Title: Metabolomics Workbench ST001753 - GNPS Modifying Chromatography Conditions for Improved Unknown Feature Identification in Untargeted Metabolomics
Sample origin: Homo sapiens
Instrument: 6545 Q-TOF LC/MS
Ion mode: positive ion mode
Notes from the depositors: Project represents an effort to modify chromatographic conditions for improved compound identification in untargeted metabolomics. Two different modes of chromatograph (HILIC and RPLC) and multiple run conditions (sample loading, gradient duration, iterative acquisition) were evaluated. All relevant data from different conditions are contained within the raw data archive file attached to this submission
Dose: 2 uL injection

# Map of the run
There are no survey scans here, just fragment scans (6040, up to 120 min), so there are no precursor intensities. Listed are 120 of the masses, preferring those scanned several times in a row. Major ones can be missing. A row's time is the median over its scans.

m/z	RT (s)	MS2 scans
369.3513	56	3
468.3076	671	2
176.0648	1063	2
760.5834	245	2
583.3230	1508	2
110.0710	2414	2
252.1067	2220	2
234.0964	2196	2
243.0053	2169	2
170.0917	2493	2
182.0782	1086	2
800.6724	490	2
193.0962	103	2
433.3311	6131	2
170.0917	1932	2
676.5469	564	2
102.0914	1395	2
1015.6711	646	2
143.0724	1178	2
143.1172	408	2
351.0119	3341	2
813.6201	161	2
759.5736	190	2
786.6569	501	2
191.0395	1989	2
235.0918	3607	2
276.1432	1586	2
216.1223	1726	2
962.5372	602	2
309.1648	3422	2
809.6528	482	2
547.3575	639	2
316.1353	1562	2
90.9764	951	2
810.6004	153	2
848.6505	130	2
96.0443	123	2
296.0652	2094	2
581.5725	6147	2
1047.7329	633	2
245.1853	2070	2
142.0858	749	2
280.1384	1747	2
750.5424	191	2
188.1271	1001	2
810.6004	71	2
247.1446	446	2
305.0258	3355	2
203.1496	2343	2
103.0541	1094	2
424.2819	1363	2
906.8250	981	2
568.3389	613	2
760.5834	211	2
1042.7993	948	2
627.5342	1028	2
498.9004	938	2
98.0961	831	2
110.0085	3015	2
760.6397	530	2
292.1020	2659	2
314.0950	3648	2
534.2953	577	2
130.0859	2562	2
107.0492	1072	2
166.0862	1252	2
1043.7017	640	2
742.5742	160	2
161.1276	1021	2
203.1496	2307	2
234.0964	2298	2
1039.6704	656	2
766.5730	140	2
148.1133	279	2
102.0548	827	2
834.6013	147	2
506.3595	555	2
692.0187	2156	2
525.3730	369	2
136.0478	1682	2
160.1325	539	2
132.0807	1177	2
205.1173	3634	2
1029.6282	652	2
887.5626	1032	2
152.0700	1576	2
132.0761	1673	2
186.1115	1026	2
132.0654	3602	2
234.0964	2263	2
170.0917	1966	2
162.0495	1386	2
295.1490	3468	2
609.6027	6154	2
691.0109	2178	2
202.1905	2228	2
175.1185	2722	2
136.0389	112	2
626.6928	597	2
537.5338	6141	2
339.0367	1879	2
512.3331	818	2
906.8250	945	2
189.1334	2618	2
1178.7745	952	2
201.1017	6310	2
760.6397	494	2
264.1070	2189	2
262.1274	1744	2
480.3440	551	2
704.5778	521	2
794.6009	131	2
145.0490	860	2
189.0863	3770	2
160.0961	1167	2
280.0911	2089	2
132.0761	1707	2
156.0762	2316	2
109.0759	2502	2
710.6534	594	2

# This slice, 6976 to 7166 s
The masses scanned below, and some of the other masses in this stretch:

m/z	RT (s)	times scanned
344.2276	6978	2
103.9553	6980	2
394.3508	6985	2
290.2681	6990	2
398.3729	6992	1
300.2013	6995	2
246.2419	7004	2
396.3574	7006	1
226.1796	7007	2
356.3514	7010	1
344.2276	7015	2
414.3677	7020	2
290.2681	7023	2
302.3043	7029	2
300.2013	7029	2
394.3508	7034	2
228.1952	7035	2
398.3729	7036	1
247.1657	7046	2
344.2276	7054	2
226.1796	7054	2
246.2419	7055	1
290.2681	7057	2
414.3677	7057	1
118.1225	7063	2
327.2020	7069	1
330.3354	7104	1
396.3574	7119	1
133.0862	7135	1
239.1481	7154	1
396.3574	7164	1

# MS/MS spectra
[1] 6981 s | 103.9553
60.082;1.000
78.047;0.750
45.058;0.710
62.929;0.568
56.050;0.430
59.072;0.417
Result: Formula: undetermined. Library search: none.

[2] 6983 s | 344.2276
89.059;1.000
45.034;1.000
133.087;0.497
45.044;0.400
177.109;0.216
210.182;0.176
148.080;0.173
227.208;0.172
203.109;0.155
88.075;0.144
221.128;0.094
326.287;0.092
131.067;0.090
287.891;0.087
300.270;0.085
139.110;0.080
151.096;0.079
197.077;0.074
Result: Likely heptaethylene glycol, OCCOCCOCCOCCOCCOCCOCCO (C14H30O8, [M+NH4]+). (p = 0.83). Class: Organooxygen compounds. This scan alone may not settle the call.
Ranked candidates for C14H30O8 [M+NH4]+: heptaethylene glycol, OCCOCCOCCOCCOCCOCCOCCO, p=83%; something else, p=17%
Annotated peaks: 151.096 C6H15O4+ (*OCCOCCOCCO); 89.059 C4H9O2+ (*CCOCCO); 45.034 C2H5O+

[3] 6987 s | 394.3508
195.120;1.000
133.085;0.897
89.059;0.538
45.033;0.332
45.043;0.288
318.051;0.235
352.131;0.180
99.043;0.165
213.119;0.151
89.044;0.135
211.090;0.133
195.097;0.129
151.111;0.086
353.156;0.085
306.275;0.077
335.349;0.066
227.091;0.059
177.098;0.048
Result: Ion formula C21H48NO5+; adduct and structure open. This scan alone may not settle the call.

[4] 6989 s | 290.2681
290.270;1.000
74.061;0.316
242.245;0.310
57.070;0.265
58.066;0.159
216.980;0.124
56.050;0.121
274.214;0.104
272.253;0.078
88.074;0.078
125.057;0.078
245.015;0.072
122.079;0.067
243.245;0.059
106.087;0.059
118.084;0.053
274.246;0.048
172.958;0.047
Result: Ion C16H36NO3+, likely [M+H]+ of C16H35NO3; structure open.

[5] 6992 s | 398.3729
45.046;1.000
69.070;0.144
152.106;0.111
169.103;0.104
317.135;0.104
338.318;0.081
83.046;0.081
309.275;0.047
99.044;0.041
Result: Fragments with one fitting formula: 69.070 C5H9+. Candidate ion formulas, none certain: C23H48N3O2+ 0.45. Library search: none.

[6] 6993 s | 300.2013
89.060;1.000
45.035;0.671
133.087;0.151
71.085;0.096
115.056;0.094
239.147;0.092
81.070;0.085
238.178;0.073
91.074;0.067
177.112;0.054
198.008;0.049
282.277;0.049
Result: Likely Hexaethylene glycol, OCCOCCOCCOCCOCCOCCO (C12H26O7, [M+NH4]+). (p = 0.88).
Ranked candidates for C12H26O7 [M+NH4]+: Hexaethylene glycol, OCCOCCOCCOCCOCCOCCO, p=88%; something else, p=12%
Annotated peaks: 239.147 C10H23O6+ (*OCCOCCOCCOCCOCCO); 89.060 C4H9O2+ (*CCOCCO); 81.070 C6H9+; 71.085 C5H11+

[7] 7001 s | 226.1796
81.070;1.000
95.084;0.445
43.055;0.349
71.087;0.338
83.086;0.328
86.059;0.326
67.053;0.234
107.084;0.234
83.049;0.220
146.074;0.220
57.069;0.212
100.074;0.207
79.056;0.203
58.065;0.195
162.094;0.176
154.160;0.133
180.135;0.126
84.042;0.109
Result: Ion C13H24NO2+, likely [M+H]+ of C13H23NO2; structure open. (p = 0.84).
Ranked candidates for C13H23NO2 [M+H]+: C=CC(=O)NC(=O)CCCCCCCCC (in silico), p=7%; N-(2-methylprop-2-enoyl)nonanamide, C=C(C)C(=O)NC(=O)CCCCCCCC, p=3%; something else, p=90%
Annotated peaks: 154.160 C10H20N+ (loss of C3H4O2); 95.084 C7H11+; 86.059 C4H8NO+; 83.086 C6H11+; 83.049 C5H7O+; 81.070 C6H9+; 67.053 C5H7+; 58.065 C3H8N+; 43.055 C3H7+

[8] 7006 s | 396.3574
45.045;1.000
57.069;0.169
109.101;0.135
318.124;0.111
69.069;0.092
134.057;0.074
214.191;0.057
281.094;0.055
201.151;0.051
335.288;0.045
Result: Fragments with one fitting formula: 109.101 C8H13+, 69.069 C5H9+. Candidate ion formulas, none certain: C23H46N3O2+ 0.19. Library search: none.

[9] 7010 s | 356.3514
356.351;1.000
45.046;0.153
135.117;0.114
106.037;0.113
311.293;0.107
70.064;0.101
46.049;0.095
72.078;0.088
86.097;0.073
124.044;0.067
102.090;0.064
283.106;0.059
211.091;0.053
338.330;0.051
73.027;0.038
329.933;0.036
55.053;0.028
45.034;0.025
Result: Best ion formula, uncertain: C22H46NO2+.

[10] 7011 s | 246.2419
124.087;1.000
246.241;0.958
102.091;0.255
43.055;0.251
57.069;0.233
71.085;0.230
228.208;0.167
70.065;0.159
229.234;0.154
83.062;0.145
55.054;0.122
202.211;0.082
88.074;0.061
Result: Best ion formula, uncertain: C14H32NO2+. (p = 0.76).
Ranked candidates for C14H28O2 [M+NH4]+: Myristic acid, CCCCCCCCCCCCCC(=O)O, p=29%; something else, p=71%
Annotated peaks: 246.241 precursor; 102.091 C5H12NO+; 71.085 C5H11+; 70.065 C4H8N+; 57.069 C4H9+; 55.054 C4H7+; 43.055 C3H7+

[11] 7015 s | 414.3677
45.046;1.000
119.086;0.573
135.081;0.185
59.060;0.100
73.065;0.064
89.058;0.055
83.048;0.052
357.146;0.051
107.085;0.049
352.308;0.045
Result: Fragments with one fitting formula: 119.086 C9H11+, 73.065 C4H9O+, 59.060 C2H7N2+. Formula: undetermined. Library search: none.

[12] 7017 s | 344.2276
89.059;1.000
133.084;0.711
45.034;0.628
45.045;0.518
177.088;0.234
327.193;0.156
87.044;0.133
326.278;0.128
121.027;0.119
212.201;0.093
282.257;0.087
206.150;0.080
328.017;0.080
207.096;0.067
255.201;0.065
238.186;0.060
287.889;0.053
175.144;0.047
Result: Ion formula C14H34NO8+; adduct and structure open. This scan alone may not settle the call.

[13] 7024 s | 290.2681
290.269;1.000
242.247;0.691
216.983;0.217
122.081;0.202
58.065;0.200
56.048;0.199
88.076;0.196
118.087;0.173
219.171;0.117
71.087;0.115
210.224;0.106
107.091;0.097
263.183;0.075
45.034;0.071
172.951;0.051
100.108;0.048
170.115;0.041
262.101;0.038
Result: Best ion formula, uncertain: C16H36NO3+. (p = 0.86).
Ranked candidates: 16-hydroxypalmitic acid, O=C(O)CCCCCCCCCCCCCCCO as [M+NH4]+, p=26%; hydroxyhexadecanoate, CCCCCCCCCCCCCCC(O)C(=O)O as [M+NH4]+, p=9%; N,N-bis(2-hydroxyethyl)dodecan-1-amine oxide, CCCCCCCCCCCC[N+]([O-])(CCO)CCO as [M+H]+, p=4%; something else, p=61%
Annotated peaks: 290.269 precursor; 242.247 C15H32NO+ (loss of CH4O2); 122.081 C4H12NO3+; 118.087 C5H12NO2+; 88.076 C4H10NO+; 58.065 C3H8N+; 56.048 C3H6N+; 45.034 C2H5O+

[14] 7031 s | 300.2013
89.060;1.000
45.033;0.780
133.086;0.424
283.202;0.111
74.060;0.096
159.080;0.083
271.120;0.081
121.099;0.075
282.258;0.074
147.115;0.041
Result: Likely Hexaethylene glycol, OCCOCCOCCOCCOCCOCCO (C12H26O7, [M+NH4]+). (p = 0.89).
Ranked candidates for C12H26O7 [M+NH4]+: Hexaethylene glycol, OCCOCCOCCOCCOCCOCCO, p=89%; something else, p=11%
Annotated peaks: 159.080 C11H11O+; 133.086 C6H13O3+ (*CCOCCOCCO); 89.060 C4H9O2+ (*CCOCCO); 45.033 C2H5O+

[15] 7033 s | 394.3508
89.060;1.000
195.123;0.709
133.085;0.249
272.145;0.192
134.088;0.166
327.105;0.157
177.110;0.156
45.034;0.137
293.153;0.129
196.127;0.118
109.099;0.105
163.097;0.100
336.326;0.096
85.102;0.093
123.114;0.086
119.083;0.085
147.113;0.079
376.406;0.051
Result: Ion C21H48NO5+, likely [M+NH4]+ of C21H44O5; structure open. (p = 0.89). Class: Organooxygen compounds. This scan alone may not settle the call.
Ranked candidates for C21H44O5 [M+NH4]+: 2-[2-[2-(2-tridecoxyethoxy)ethoxy]ethoxy]ethanol, CCCCCCCCCCCCCOCCOCCOCCOCCO, p=14%; CCCCCCCCCCCC(C)OCCOCCOCCOCCO (in silico), p=3%; something else, p=83%
Annotated peaks: 195.123 C8H19O5+; 163.097 C7H15O4+; 85.102 C6H13+; 45.034 C2H5O+

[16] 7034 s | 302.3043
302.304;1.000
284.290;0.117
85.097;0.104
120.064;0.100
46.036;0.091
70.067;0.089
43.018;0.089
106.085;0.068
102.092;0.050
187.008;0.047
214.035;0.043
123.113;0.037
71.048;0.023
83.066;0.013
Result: Ion C18H40NO2+, likely [M+H]+ of C18H39NO2; structure open.

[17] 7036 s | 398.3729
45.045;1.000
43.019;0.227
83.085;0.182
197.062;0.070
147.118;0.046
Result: Candidate ion formulas, none certain: C23H48N3O2+ 0.69. If right, neutral C23H47N3O2, [M+H]+. Assuming C23H48N3O2+: assigned ions: 83.085 C6H11+, 43.019 C2H3O+. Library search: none.

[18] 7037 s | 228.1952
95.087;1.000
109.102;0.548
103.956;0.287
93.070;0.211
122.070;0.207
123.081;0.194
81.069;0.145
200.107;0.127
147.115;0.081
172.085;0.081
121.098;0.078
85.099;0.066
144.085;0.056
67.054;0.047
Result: Ion formula C13H26NO2+; adduct and structure open.

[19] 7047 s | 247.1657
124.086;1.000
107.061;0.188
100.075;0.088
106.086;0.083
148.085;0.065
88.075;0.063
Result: Best ion formula, uncertain: C12H19N6+. This ion alone may not settle the call. (p = 0.83).
Annotated peaks: 124.086 C6H10N3+

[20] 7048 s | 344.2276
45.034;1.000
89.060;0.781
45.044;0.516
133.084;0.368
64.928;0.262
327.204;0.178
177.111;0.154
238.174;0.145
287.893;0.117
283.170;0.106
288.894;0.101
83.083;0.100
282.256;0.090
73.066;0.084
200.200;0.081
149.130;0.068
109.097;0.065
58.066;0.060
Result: Likely heptaethylene glycol, OCCOCCOCCOCCOCCOCCOCCO (C14H30O8, [M+NH4]+). (p = 0.83). Class: Organooxygen compounds. This scan alone may not settle the call.
Ranked candidates for C14H30O8 [M+NH4]+: heptaethylene glycol, OCCOCCOCCOCCOCCOCCOCCO, p=83%; something else, p=17%
Annotated peaks: 200.200 C12H26NO+; 177.111 C8H17O4+ (*CCOCCOCCOCCO); 89.060 C4H9O2+ (*CCOCCO); 45.034 C2H5O+

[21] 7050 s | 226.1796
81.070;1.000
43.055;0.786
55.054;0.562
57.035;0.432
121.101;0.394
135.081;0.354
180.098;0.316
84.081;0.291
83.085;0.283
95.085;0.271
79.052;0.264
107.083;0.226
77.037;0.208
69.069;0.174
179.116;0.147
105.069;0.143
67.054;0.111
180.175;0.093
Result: Ion C13H24NO2+, likely [M+H]+ of C13H23NO2; structure open. (p = 0.84).
Annotated peaks: 180.175 C12H22N+ (loss of CH2O2); 121.101 C9H13+; 105.069 C8H9+; 95.085 C7H11+; 84.081 C5H10N+; 83.085 C6H11+; 81.070 C6H9+; 69.069 C5H9+; 67.054 C5H7+; 55.054 C4H7+

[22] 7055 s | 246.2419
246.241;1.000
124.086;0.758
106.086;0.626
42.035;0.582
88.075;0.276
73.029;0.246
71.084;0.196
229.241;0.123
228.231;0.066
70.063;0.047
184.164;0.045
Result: Ion formula C14H32NO2+; adduct and structure open. (p = 1.00). Class: Fatty Acyls.
Annotated peaks: 246.241 precursor; 228.231 C14H30NO+ (loss of H2O); 73.029 C3H5O2+

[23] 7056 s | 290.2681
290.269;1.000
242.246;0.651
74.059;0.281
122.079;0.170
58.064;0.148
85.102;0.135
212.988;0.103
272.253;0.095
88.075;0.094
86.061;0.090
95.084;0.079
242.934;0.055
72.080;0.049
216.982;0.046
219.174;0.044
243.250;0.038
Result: Ion formula C16H36NO3+; adduct and structure open. This scan alone may not settle the call.

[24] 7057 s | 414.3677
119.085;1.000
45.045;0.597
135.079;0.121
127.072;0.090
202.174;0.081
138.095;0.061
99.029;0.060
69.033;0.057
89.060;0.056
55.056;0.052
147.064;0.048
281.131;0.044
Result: Fragments with one fitting formula: 119.085 C9H11+, 89.060 C4H9O2+. Candidate ion formulas, none certain: C23H48N3O3+ 0.43. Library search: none.

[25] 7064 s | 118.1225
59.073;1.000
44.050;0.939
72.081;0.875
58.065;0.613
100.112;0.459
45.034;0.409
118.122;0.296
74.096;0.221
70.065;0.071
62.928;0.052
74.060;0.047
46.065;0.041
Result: Likely N,N-Diethylethanolamine, CCN(CC)CCO (C6H15NO, [M+H]+). (p = 0.80). Class: Organonitrogen compounds.
Ranked candidates for C6H15NO [M+H]+: N,N-Diethylethanolamine, CCN(CC)CCO, p=80%; something else, p=20%
Annotated peaks: 118.122 precursor; 100.112 C6H14N+ (loss of H2O); 74.096 C4H12N+ (loss of C2H4O); 74.060 C3H8NO+ (loss of C3H8); 72.081 C4H10N+ (loss of C2H6O); 70.065 C4H8N+; 58.065 C3H8N+ (loss of C3H8O); 46.065 C2H8N+ (loss of C4H8O); 45.034 C2H5O+ (loss of C4H11N); 44.050 C2H6N+ (loss of C4H10O)

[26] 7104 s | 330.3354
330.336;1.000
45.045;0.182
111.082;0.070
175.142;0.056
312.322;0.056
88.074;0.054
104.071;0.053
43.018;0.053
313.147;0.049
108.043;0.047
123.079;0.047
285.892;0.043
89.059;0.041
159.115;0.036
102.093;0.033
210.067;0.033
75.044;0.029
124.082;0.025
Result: Ion formula C20H44NO2+; adduct and structure open. This scan alone may not settle the call.

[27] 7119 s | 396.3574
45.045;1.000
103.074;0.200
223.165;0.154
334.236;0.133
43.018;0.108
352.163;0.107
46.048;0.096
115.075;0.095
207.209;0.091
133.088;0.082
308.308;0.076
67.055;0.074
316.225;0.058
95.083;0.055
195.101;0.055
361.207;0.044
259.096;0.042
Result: Fragments with one fitting formula: 67.055 C5H7+, 43.018 C2H3O+. Candidate ion formulas, none certain: C23H46N3O2+ 0.15. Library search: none.

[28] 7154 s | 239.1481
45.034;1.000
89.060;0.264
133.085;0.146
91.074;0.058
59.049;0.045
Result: [M+H]+ of C10H22O6; probably pentaethylene glycol, OCCOCCOCCOCCOCCO or a near isomer. (p = 0.80). Class: Organooxygen compounds.
Ranked candidates for C10H22O6 [M+H]+: pentaethylene glycol, OCCOCCOCCOCCOCCO, p=33%; something else, p=67%
Annotated peaks: 133.085 C6H13O3+; 91.074 C4H11O2+; 89.060 C4H9O2+; 59.049 C3H7O+; 45.034 C2H5O+

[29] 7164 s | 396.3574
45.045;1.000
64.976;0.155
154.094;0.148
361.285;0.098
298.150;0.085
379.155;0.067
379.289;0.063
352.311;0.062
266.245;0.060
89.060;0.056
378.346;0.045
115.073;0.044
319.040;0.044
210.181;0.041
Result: Fragments with one fitting formula: 89.060 C4H9O2+. Candidate ion formulas, none certain: C23H46N3O2+ 0.34. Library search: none.

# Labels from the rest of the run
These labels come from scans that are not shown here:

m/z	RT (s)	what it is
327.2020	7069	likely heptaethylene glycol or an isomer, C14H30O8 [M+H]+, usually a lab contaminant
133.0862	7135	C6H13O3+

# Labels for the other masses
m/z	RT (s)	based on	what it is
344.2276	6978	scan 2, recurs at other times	likely heptaethylene glycol, C14H30O8 [M+NH4]+, usually a lab contaminant (perhaps background, or a peak's tail)
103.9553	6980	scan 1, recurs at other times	no label (perhaps background, or a peak's tail)
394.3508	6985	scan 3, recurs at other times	probably C21H48NO5+ (perhaps background, or a peak's tail)
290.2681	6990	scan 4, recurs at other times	probably C16H35NO3 [M+H]+ (perhaps background, or a peak's tail)
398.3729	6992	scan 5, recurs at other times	no label (perhaps background, or a peak's tail)
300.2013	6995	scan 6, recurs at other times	likely Hexaethylene glycol, C12H26O7 [M+NH4]+, usually a lab contaminant (perhaps background, or a peak's tail)
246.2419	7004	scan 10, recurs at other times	tentatively C14H32NO2+ (perhaps background, or a peak's tail)
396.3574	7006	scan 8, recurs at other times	no label (perhaps background, or a peak's tail)
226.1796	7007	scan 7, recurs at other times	probably C13H23NO2 [M+H]+ (perhaps background, or a peak's tail)
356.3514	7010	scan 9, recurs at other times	tentatively C22H46NO2+ (perhaps background, or a peak's tail)
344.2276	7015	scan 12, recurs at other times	probably C14H34NO8+ (perhaps background, or a peak's tail)
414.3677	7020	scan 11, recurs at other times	no label (perhaps background, or a peak's tail)
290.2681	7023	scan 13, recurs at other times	tentatively C16H36NO3+ (perhaps background, or a peak's tail)
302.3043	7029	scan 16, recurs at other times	probably C18H39NO2 [M+H]+ (perhaps background, or a peak's tail)
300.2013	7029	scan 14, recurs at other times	likely Hexaethylene glycol, C12H26O7 [M+NH4]+, usually a lab contaminant (perhaps background, or a peak's tail)
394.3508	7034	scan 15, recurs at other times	probably C21H44O5 [M+NH4]+ (perhaps background, or a peak's tail)
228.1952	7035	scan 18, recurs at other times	probably C13H26NO2+ (perhaps background, or a peak's tail)
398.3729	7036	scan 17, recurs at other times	no label (perhaps background, or a peak's tail)
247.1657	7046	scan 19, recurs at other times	tentatively C12H19N6+ (perhaps background, or a peak's tail)
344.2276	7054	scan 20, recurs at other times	likely heptaethylene glycol, C14H30O8 [M+NH4]+, usually a lab contaminant (perhaps background, or a peak's tail)
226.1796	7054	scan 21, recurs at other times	probably C13H23NO2 [M+H]+ (perhaps background, or a peak's tail)
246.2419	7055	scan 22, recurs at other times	C14H32NO2+ (perhaps background, or a peak's tail)
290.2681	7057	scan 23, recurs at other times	probably C16H36NO3+ (perhaps background, or a peak's tail)
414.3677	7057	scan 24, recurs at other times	no label (perhaps background, or a peak's tail)
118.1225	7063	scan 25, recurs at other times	likely N,N-Diethylethanolamine, C6H15NO [M+H]+, usually a lab contaminant (perhaps background, or a peak's tail)
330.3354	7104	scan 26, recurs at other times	probably C20H44NO2+ (perhaps background, or a peak's tail)
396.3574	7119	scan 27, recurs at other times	no label (perhaps background, or a peak's tail)
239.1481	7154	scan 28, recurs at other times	likely pentaethylene glycol or an isomer, C10H22O6 [M+H]+, usually a lab contaminant (perhaps background, or a peak's tail)
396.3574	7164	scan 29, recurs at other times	no label (perhaps background, or a peak's tail)